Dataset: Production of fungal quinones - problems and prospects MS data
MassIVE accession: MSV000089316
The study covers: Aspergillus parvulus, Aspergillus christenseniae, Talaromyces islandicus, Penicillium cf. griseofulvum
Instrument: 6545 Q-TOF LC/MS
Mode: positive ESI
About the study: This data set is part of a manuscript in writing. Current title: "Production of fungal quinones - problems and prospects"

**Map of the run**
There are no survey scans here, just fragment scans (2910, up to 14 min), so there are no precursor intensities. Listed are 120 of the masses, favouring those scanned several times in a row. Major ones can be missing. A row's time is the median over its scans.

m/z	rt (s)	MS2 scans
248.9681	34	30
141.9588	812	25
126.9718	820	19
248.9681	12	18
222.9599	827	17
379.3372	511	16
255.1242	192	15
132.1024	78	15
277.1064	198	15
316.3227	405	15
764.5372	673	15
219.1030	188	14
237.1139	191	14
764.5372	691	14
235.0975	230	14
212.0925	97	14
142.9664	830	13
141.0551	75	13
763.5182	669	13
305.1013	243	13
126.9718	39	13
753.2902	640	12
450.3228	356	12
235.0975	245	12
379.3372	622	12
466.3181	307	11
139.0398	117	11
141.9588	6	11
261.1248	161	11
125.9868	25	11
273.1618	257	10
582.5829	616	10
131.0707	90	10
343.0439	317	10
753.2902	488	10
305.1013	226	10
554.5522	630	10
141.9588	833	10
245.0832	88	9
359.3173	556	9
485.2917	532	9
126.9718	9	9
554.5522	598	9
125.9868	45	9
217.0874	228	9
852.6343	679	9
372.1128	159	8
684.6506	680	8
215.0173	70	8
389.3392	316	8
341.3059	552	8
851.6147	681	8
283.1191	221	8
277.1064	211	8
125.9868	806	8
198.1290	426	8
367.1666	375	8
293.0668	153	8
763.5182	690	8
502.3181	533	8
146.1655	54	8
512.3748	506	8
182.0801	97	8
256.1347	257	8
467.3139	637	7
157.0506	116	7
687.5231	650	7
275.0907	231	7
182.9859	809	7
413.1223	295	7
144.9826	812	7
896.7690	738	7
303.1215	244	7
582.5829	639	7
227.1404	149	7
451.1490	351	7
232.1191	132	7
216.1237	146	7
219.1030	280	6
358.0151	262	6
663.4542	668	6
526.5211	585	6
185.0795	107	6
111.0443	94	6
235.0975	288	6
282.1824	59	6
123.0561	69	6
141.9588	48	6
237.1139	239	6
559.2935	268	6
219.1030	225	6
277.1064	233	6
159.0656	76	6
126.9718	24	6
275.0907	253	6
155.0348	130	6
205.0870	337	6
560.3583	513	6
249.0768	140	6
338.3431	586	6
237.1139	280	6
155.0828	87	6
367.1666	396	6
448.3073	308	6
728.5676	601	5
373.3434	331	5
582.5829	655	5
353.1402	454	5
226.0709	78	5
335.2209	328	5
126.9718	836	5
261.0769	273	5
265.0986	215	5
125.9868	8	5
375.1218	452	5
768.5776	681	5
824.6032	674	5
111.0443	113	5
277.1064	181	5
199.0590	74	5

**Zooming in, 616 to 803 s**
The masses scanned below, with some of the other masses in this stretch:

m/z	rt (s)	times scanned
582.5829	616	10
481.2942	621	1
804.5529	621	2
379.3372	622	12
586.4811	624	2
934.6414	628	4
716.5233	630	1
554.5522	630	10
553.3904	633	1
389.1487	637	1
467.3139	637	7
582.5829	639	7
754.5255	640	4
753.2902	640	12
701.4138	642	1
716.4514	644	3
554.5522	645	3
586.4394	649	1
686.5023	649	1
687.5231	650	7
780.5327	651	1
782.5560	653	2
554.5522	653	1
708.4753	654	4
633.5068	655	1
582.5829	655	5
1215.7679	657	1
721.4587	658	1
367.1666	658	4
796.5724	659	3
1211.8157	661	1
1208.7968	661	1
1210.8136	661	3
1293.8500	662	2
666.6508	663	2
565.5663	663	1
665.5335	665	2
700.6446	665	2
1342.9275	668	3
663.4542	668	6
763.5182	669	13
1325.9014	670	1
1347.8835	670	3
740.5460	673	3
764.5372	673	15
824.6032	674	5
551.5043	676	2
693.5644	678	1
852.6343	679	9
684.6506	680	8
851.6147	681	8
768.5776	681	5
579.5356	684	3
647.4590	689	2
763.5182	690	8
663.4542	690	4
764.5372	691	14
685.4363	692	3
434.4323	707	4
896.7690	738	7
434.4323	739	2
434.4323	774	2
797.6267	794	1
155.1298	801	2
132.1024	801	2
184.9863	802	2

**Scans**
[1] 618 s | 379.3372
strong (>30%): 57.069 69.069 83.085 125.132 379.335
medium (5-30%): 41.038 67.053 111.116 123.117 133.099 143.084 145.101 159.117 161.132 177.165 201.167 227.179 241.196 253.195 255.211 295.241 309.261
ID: Tentatively Ergosterol, CC(C)C(C)C=CC(C)C1CCC2C3=CC=C4CC(O)CCC4(C)C3CCC21C (C28H44O, [M+H-H2O]+). Class: Steroids and steroid derivatives.
Possible structures for C28H44O [M+H-H2O]+ (probability):
Ergosterol, CC(C)C(C)C=CC(C)C1CCC2C3=CC=C4CC(O)CCC4(C)C3CCC21C 69%
none of these 31%
Annotated peaks:
41.038 C3H5+
57.069 C4H9+
67.053 C5H7+
69.069 C5H9+
83.085 C6H11+
111.116 C8H15+
123.117 C9H15+
125.132 C9H17+
145.101 C11H13+
159.117 C12H15+
161.132 C12H17+
227.179 C17H23+
241.196 C18H25+
253.195 C19H25+
255.211 C19H27+
295.241 C22H31+ (loss of C6H12)
379.335 C28H43+ precursor

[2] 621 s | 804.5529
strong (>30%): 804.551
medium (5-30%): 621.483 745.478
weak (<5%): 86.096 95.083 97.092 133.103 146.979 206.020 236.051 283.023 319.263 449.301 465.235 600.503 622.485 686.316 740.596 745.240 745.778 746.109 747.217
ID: Ion C44H80NNaO8P+, likely [M+Na]+ of C44H80NO8P; structure open. Class: Glycerophospholipids.
Annotated peaks:
86.096 C5H12N+
319.263 C21H35O2+
465.235 C23H39NaO6P+
745.478 C41H71NaO8P+ (loss of C3H9N)
804.551 C44H80NNaO8P+ precursor

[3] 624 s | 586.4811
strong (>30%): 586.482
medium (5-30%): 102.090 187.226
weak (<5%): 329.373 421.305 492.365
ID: Tentative composition C35H65NNaO4+. This ion alone may not settle the call.

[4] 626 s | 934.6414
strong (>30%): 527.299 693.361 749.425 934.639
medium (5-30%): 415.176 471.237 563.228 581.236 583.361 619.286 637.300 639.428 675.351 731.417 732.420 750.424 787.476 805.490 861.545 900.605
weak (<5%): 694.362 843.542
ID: Tentatively CC(C)(C)c1cc(CCC(=O)OCC(CO)(COC(=O)CCc2cc(C(C)(C)C)c(O)c(C(C)(C)C)c2)COC(=O)CCc2cc(C(C)(C)C)c(O)c(C(C)(C)C)c2)cc(C(C)(C)C)c1O (C56H84O10, [M+NH4]+). This scan alone may not settle the call.
Possible structures for C56H84O10 [M+NH4]+ (probability):
CC(C)(C)c1cc(CCC(=O)OCC(CO)(COC(=O)CCc2cc(C(C)(C)C)c(O)c(C(C)(C)C)c2)COC(=O)CCc2cc(C(C)(C)C)c(O)c(C(C)(C)C)c2)cc(C(C)(C)C)c1O 64%
none of these 36%
Annotated peaks:
471.237 C27H35O7+
527.299 C31H43O7+
581.236 C32H37O10+
583.361 C35H51O7+
637.300 C36H45O10+
693.361 C40H53O10+
749.425 C44H61O10+
805.490 C48H69O10+
861.545 C52H77O10+ (loss of C4H11N)
934.639 C56H88NO10+ precursor

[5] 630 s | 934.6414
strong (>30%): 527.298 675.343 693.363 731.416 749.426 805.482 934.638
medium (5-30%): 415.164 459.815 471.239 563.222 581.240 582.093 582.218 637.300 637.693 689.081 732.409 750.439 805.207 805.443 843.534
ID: Tentatively CC(C)(C)c1cc(CCC(=O)OCC(CO)(COC(=O)CCc2cc(C(C)(C)C)c(O)c(C(C)(C)C)c2)COC(=O)CCc2cc(C(C)(C)C)c(O)c(C(C)(C)C)c2)cc(C(C)(C)C)c1O (C56H84O10, [M+NH4]+). This scan alone may not settle the call.
Possible structures for C56H84O10 [M+NH4]+ (probability):
CC(C)(C)c1cc(CCC(=O)OCC(CO)(COC(=O)CCc2cc(C(C)(C)C)c(O)c(C(C)(C)C)c2)COC(=O)CCc2cc(C(C)(C)C)c(O)c(C(C)(C)C)c2)cc(C(C)(C)C)c1O 64%
none of these 36%
Annotated peaks:
527.298 C31H43O7+
637.300 C36H45O10+
693.363 C40H53O10+
749.426 C44H61O10+
805.482 C48H69O10+
934.638 C56H88NO10+ precursor

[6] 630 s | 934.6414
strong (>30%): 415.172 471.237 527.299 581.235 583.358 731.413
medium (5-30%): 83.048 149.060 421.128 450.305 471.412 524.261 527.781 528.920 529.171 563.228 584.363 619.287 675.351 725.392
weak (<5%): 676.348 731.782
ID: Tentatively CC(C)(C)c1cc(CCC(=O)OCC(CO)(COC(=O)CCc2cc(C(C)(C)C)c(O)c(C(C)(C)C)c2)COC(=O)CCc2cc(C(C)(C)C)c(O)c(C(C)(C)C)c2)cc(C(C)(C)C)c1O (C56H84O10, [M+NH4]+).
Possible structures for C56H84O10 [M+NH4]+ (probability):
CC(C)(C)c1cc(CCC(=O)OCC(CO)(COC(=O)CCc2cc(C(C)(C)C)c(O)c(C(C)(C)C)c2)COC(=O)CCc2cc(C(C)(C)C)c(O)c(C(C)(C)C)c2)cc(C(C)(C)C)c1O 67%
none of these 33%
Annotated peaks:
415.172 C23H27O7+
421.128 C24H21O7+
450.305 C22H44NO8+
471.237 C27H35O7+
524.261 C30H38NO7+
527.299 C31H43O7+
581.235 C32H37O10+
583.358 C35H51O7+

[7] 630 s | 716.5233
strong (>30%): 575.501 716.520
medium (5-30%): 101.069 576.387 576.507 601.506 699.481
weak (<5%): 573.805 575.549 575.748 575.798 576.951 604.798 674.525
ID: PE 34:2, C39H74NO8P, [M+H]+; phosphatidylethanolamine by its class-specific fragments. Only the total of carbons and double bonds is known.
Annotated peaks:
575.501 C37H67O4+
601.506 C38H67NO4+•
716.520 C39H75NO8P+ precursor

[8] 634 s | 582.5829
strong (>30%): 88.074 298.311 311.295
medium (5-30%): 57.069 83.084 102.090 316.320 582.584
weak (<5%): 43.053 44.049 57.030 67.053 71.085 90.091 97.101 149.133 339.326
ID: Ion formula C37H76NO3+; adduct and structure open.
Annotated peaks:
57.069 C4H9+
298.311 C19H40NO+
311.295 C20H39O2+
316.320 C19H42NO2+
339.326 C22H43O2+
582.584 C37H76NO3+ precursor

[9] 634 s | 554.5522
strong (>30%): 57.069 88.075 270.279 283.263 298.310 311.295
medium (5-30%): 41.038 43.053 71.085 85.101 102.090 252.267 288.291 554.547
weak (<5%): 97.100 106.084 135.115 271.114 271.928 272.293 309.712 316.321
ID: Ion formula C35H72NO3+; adduct and structure open. This scan alone may not settle the call.
Annotated peaks:
41.038 C3H5+
43.053 C3H7+
57.069 C4H9+
71.085 C5H11+
85.101 C6H13+
252.267 C17H34N+
270.279 C17H36NO+
283.263 C18H35O2+
298.310 C19H40NO+
311.295 C20H39O2+
316.321 C19H42NO2+
554.547 C35H72NO3+ precursor

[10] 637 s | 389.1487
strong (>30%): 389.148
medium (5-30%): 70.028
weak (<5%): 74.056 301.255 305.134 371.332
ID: Ion formula C21H22N2NaO4+; adduct and structure open. This ion alone may not settle the call.

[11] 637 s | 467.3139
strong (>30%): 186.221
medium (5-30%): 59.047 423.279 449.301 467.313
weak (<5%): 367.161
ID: Precursor loses H2O to 449.301. Candidate ion formulas, none certain: C25H43N2O6+ 0.70. Top candidate: [M+H]+ of C25H42N2O6. Assuming C25H43N2O6+: fragments: 449.301 C25H41N2O5+, 186.221 C12H28N+. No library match.

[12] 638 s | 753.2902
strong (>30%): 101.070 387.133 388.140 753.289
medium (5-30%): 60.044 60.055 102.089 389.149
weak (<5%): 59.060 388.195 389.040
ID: Low-mass fragments fit 101.070 C4H9N2O+, 60.044 C2H6NO+. Formula: undetermined. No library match.

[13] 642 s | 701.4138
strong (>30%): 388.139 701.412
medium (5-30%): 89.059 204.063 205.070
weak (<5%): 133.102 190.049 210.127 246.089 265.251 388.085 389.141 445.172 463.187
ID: Low-mass fragments fit 89.059 C4H9O2+. Candidate ion formulas, none certain: C41H54FN4O5+ 0.26. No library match.

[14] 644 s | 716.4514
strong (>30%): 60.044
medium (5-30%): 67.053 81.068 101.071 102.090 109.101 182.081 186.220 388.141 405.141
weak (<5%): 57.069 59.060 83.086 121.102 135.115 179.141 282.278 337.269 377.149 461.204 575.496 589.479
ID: Low-mass fragments fit 109.101 C8H13+, 101.071 C4H9N2O+, 60.044 C2H6NO+. Formula: undetermined. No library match.

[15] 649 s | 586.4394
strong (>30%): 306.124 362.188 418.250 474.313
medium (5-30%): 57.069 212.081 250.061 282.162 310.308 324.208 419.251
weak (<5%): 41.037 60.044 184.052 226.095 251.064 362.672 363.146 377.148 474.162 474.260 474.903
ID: Ion C36H61NO3P+, likely [M+H]+ of C36H60NO3P; structure open. Class: Benzene and substituted derivatives.
Possible structures for C36H60NO3P [M+H]+ (probability):
CCCCN(CCCC)P(=O)(Oc1ccc(C(C)(C)C)cc1C(C)(C)C)Oc1ccc(C(C)(C)C)cc1C(C)(C)C (in silico) 11%
CC(C)(C)c1cc(C(C)(C)C)c(OP(N)(=O)Oc2c(C(C)(C)C)cc(C(C)(C)C)cc2C(C)(C)C)c(C(C)(C)C)c1 (in silico) 3%
none of these 86%
Annotated peaks:
57.069 C4H9+
250.061 C12H13NO3P+
306.124 C16H21NO3P+
362.188 C20H29NO3P+
418.250 C24H37NO3P+
474.313 C28H45NO3P+

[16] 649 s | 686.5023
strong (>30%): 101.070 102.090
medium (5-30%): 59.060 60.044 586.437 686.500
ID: Low-mass fragments fit 101.070 C4H9N2O+, 60.044 C2H6NO+, 59.060 C2H7N2+. Formula: undetermined. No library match.

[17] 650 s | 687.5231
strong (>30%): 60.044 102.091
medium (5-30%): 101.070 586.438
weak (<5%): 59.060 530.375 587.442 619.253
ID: Low-mass fragments fit 101.070 C4H9N2O+, 60.044 C2H6NO+. Formula: undetermined. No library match.

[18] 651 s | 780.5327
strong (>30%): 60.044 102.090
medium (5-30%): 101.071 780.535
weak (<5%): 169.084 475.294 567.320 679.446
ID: Low-mass fragments fit 101.071 C4H9N2O+, 60.044 C2H6NO+. Formula: undetermined. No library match.

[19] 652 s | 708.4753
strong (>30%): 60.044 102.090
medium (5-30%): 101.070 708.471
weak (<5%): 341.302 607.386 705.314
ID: Low-mass fragments fit 101.070 C4H9N2O+, 60.044 C2H6NO+. Formula: undetermined. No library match.

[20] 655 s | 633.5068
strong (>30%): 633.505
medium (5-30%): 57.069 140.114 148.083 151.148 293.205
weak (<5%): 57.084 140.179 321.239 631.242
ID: Low-mass fragments fit 151.148 C11H19+, 57.069 C4H9+. Candidate ion formulas, none certain: C34H69N2O8+ 0.23. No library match.

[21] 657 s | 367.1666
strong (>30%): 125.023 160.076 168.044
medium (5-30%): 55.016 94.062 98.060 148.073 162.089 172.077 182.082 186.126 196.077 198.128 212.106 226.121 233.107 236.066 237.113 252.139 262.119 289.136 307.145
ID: Ion C21H23N2O4+, likely [M+H]+ of C21H22N2O4; structure open.
Annotated peaks:
98.060 C5H8NO+
125.023 C6H5O3+
160.076 C10H10NO+
168.044 C11H6NO+
198.128 C14H16N+
212.106 C14H14NO+
226.121 C15H16NO+
233.107 C16H13N2+
237.113 C13H17O4+
252.139 C17H18NO+

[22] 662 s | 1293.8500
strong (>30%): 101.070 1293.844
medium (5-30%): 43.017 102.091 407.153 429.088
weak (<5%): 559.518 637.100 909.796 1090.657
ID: Low-mass fragments fit 102.091 C5H12NO+, 101.070 C4H9N2O+. Formula: undetermined. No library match.

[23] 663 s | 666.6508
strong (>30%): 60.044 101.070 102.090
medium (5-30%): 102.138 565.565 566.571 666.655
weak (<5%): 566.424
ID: Low-mass fragments fit 101.070 C4H9N2O+, 60.044 C2H6NO+. Formula: undetermined. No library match.

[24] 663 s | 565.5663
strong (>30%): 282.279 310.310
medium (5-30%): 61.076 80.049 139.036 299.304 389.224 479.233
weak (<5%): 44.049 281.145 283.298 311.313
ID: Tentatively N-[2-(hexadecanoylamino)ethyl]octadecanamide, CCCCCCCCCCCCCCCCCC(=O)NCCNC(=O)CCCCCCCCCCCCCCC or a related isomer (C36H72N2O2, [M+H]+). This scan alone may not settle the call.
Annotated peaks:
61.076 C2H9N2+
80.049 C5H6N+
282.279 C18H36NO+
283.298 C19H39O+
299.304 C18H39N2O+
310.310 C20H40NO+

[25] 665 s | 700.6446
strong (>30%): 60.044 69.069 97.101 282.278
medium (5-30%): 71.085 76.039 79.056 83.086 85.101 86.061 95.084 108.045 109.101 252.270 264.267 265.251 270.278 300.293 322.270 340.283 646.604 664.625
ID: Tentatively the lipid Cer 42:0;O5 (C42H85NO6, [M+H]+).
Annotated peaks:
60.044 C2H6NO+
69.069 C5H9+
71.085 C5H11+
76.039 C2H6NO2+
83.086 C6H11+
85.101 C6H13+
86.061 C4H8NO+
97.101 C7H13+
108.045 C6H6NO+
109.101 C8H13+
264.267 C18H34N+
265.251 C18H33O+
270.278 C17H36NO+
282.278 C18H36NO+
340.283 C20H38NO3+
664.625 C42H82NO4+ (loss of 2 H2O)

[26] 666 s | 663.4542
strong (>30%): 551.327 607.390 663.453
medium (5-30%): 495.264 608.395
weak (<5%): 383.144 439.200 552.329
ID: Tentative: Tris(2,4-di-tert-butylphenyl)phosphate (C42H63O4P, [M+H]+), CC(C)(C)c1ccc(OP(=O)(Oc2ccc(C(C)(C)C)cc2C(C)(C)C)Oc2ccc(C(C)(C)C)cc2C(C)(C)C)c(C(C)(C)C)c1, or a close isomer. (Organic phosphoric acids and derivatives).
Annotated peaks:
439.200 C26H32O4P+
495.264 C30H40O4P+
551.327 C34H48O4P+
607.390 C38H56O4P+ (loss of C4H8)
663.453 C42H64O4P+ precursor

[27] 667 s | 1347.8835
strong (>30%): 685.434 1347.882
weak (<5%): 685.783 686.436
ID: Comes out with scan 26, and the two masses fit one molecule, C42H63O4P, as [M+H]+ there and [2M+Na]+ here. So this ion is probably C84H126NaO8P2+.

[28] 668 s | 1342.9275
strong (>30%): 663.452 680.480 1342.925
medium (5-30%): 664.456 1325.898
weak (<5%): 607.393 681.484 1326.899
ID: Appears at about the same time as scan 26, and together they fit one molecule, C42H63O4P, as [M+H]+ there and [2M+NH4]+ here. That would make the ion C84H130NO8P2+.

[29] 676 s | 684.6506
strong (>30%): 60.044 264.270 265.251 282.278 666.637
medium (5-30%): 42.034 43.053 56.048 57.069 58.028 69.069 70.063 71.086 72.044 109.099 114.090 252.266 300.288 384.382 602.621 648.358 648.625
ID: Ion C42H86NO5+, likely [M+H]+ of C42H85NO5; structure open. Class: Sphingolipids.
Annotated peaks:
42.034 C2H4N+
56.048 C3H6N+
57.069 C4H9+
58.028 C2H4NO+
60.044 C2H6NO+
69.069 C5H9+
71.086 C5H11+
72.044 C3H6NO+
114.090 C6H12NO+
265.251 C18H33O+
282.278 C18H36NO+
300.288 C18H38NO2+
384.382 C24H50NO2+
602.621 C41H80NO+
648.625 C42H82NO3+ (loss of 2 H2O)
666.637 C42H84NO4+ (loss of H2O)

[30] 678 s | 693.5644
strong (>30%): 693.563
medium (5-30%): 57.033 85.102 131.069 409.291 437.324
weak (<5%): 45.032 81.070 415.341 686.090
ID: Low-mass fragments fit 85.102 C6H13+, 81.070 C6H9+, 57.033 C3H5O+. Formula: undetermined. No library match.

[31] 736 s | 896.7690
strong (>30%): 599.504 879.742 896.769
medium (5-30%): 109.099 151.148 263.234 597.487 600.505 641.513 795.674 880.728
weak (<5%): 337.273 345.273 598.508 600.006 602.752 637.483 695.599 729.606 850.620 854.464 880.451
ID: Level 3: TG 54:6 | C57H98O6 | [M+NH4]+. Sum composition; the individual chains are not resolved.
Annotated peaks:
151.148 C11H19+
597.487 C39H65O4+
599.504 C39H67O4+
641.513 C41H69O5+
879.742 C57H99O6+ (loss of NH3)
896.769 C57H102NO6+ precursor

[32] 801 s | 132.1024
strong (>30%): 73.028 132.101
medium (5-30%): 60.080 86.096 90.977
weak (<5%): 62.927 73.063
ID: Ion formula C6H14NO2+; adduct and structure open. Class: Organonitrogen compounds.
Possible structures for C6H14NO2 [M]+ (probability):
2-formyloxyethyl(trimethyl)azanium, C[N+](C)(C)CCOC=O 46%
none of these 54%
Annotated peaks:
60.080 C3H10N+ (loss of C3H4O2)
73.028 C3H5O2+ (loss of C3H9N)
86.096 C5H12N+ (loss of CH2O2)
132.101 C6H14NO2+ precursor

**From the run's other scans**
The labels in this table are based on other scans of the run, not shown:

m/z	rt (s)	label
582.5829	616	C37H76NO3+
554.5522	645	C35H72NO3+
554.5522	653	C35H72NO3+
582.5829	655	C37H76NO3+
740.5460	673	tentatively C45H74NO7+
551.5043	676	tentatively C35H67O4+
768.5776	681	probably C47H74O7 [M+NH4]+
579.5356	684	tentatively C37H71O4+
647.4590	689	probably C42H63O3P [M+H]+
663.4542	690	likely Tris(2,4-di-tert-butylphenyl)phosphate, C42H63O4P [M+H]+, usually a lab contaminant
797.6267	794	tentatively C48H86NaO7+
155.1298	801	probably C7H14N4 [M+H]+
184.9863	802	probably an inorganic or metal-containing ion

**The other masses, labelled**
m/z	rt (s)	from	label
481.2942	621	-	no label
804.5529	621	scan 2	probably C44H80NO8P [M+Na]+
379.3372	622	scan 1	tentatively Ergosterol, C28H44O [M+H-H2O]+
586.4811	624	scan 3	tentatively C35H65NNaO4+
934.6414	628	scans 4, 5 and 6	tentatively CC(C)(C)c1cc(CCC(=O)OCC(CO)(COC(=O)CCc2cc(C(C)(C)C)c(O)c(C(C)(C)C)c2)COC(=O)CCc2cc(C(C)(C)C)c(O)c(C(C)(C)C)c2)cc(C(C)(C)C)c1O, C56H84O10 [M+NH4]+, usually a lab contaminant
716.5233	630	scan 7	PE 34:2, C39H74NO8P [M+H]+
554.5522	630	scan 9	probably C35H72NO3+
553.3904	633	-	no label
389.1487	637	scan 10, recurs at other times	probably C21H22N2NaO4+ (perhaps background, or a peak's tail)
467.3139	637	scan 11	no label
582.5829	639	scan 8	C37H76NO3+
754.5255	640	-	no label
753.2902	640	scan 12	no label
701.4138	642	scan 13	no label
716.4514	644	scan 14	no label
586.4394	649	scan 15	probably C36H60NO3P [M+H]+
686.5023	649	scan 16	no label
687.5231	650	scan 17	no label
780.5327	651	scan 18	no label
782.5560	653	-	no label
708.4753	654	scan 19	no label
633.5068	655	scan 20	no label
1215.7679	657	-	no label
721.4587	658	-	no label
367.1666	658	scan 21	probably C21H22N2O4 [M+H]+
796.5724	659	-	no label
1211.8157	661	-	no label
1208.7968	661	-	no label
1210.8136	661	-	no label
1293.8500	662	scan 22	no label
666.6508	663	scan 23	no label
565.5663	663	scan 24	tentatively N-[2-(hexadecanoylamino)ethyl]octadecanamide or an isomer, C36H72N2O2 [M+H]+, usually a lab contaminant
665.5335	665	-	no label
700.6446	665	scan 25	tentatively Cer 42:0;O5, C42H85NO6 [M+H]+
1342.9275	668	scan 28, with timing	probably [2M+NH4]+ of the molecule that gives 663.4542 (tentatively Tris(2,4-di-tert-butylphenyl)phosphate or an isomer), usually a lab contaminant
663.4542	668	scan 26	tentatively Tris(2,4-di-tert-butylphenyl)phosphate or an isomer, C42H63O4P [M+H]+, usually a lab contaminant
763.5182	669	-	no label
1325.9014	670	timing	probably [2M+H]+ of the molecule that gives 663.4542 (tentatively Tris(2,4-di-tert-butylphenyl)phosphate or an isomer), usually a lab contaminant
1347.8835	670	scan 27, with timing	probably [2M+Na]+ of the molecule that gives 663.4542 (tentatively Tris(2,4-di-tert-butylphenyl)phosphate or an isomer), usually a lab contaminant
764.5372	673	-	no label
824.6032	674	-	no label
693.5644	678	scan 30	no label
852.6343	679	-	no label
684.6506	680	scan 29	probably C42H85NO5 [M+H]+
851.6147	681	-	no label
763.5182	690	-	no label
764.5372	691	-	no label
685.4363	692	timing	probably [M+Na]+ of the molecule that gives 663.4542 (likely Tris(2,4-di-tert-butylphenyl)phosphate), usually a lab contaminant
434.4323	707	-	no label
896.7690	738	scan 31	TG 54:6, C57H98O6 [M+NH4]+
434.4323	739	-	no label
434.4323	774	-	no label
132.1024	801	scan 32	C6H14NO2+

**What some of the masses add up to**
- At 668 s, 4 masses probably come from one molecule, tentatively Tris(2,4-di-tert-butylphenyl)phosphate or an isomer (C42H63O4P), usually a lab contaminant: 663.4542 [M+H]+, 1325.9014 [2M+H]+, 1347.8835 [2M+Na]+ and 1342.9275 [2M+NH4]+.
- At 690 s, 2 masses probably come from one molecule, likely Tris(2,4-di-tert-butylphenyl)phosphate (C42H63O4P), usually a lab contaminant: 663.4542 [M+H]+ and 685.4363 [M+Na]+.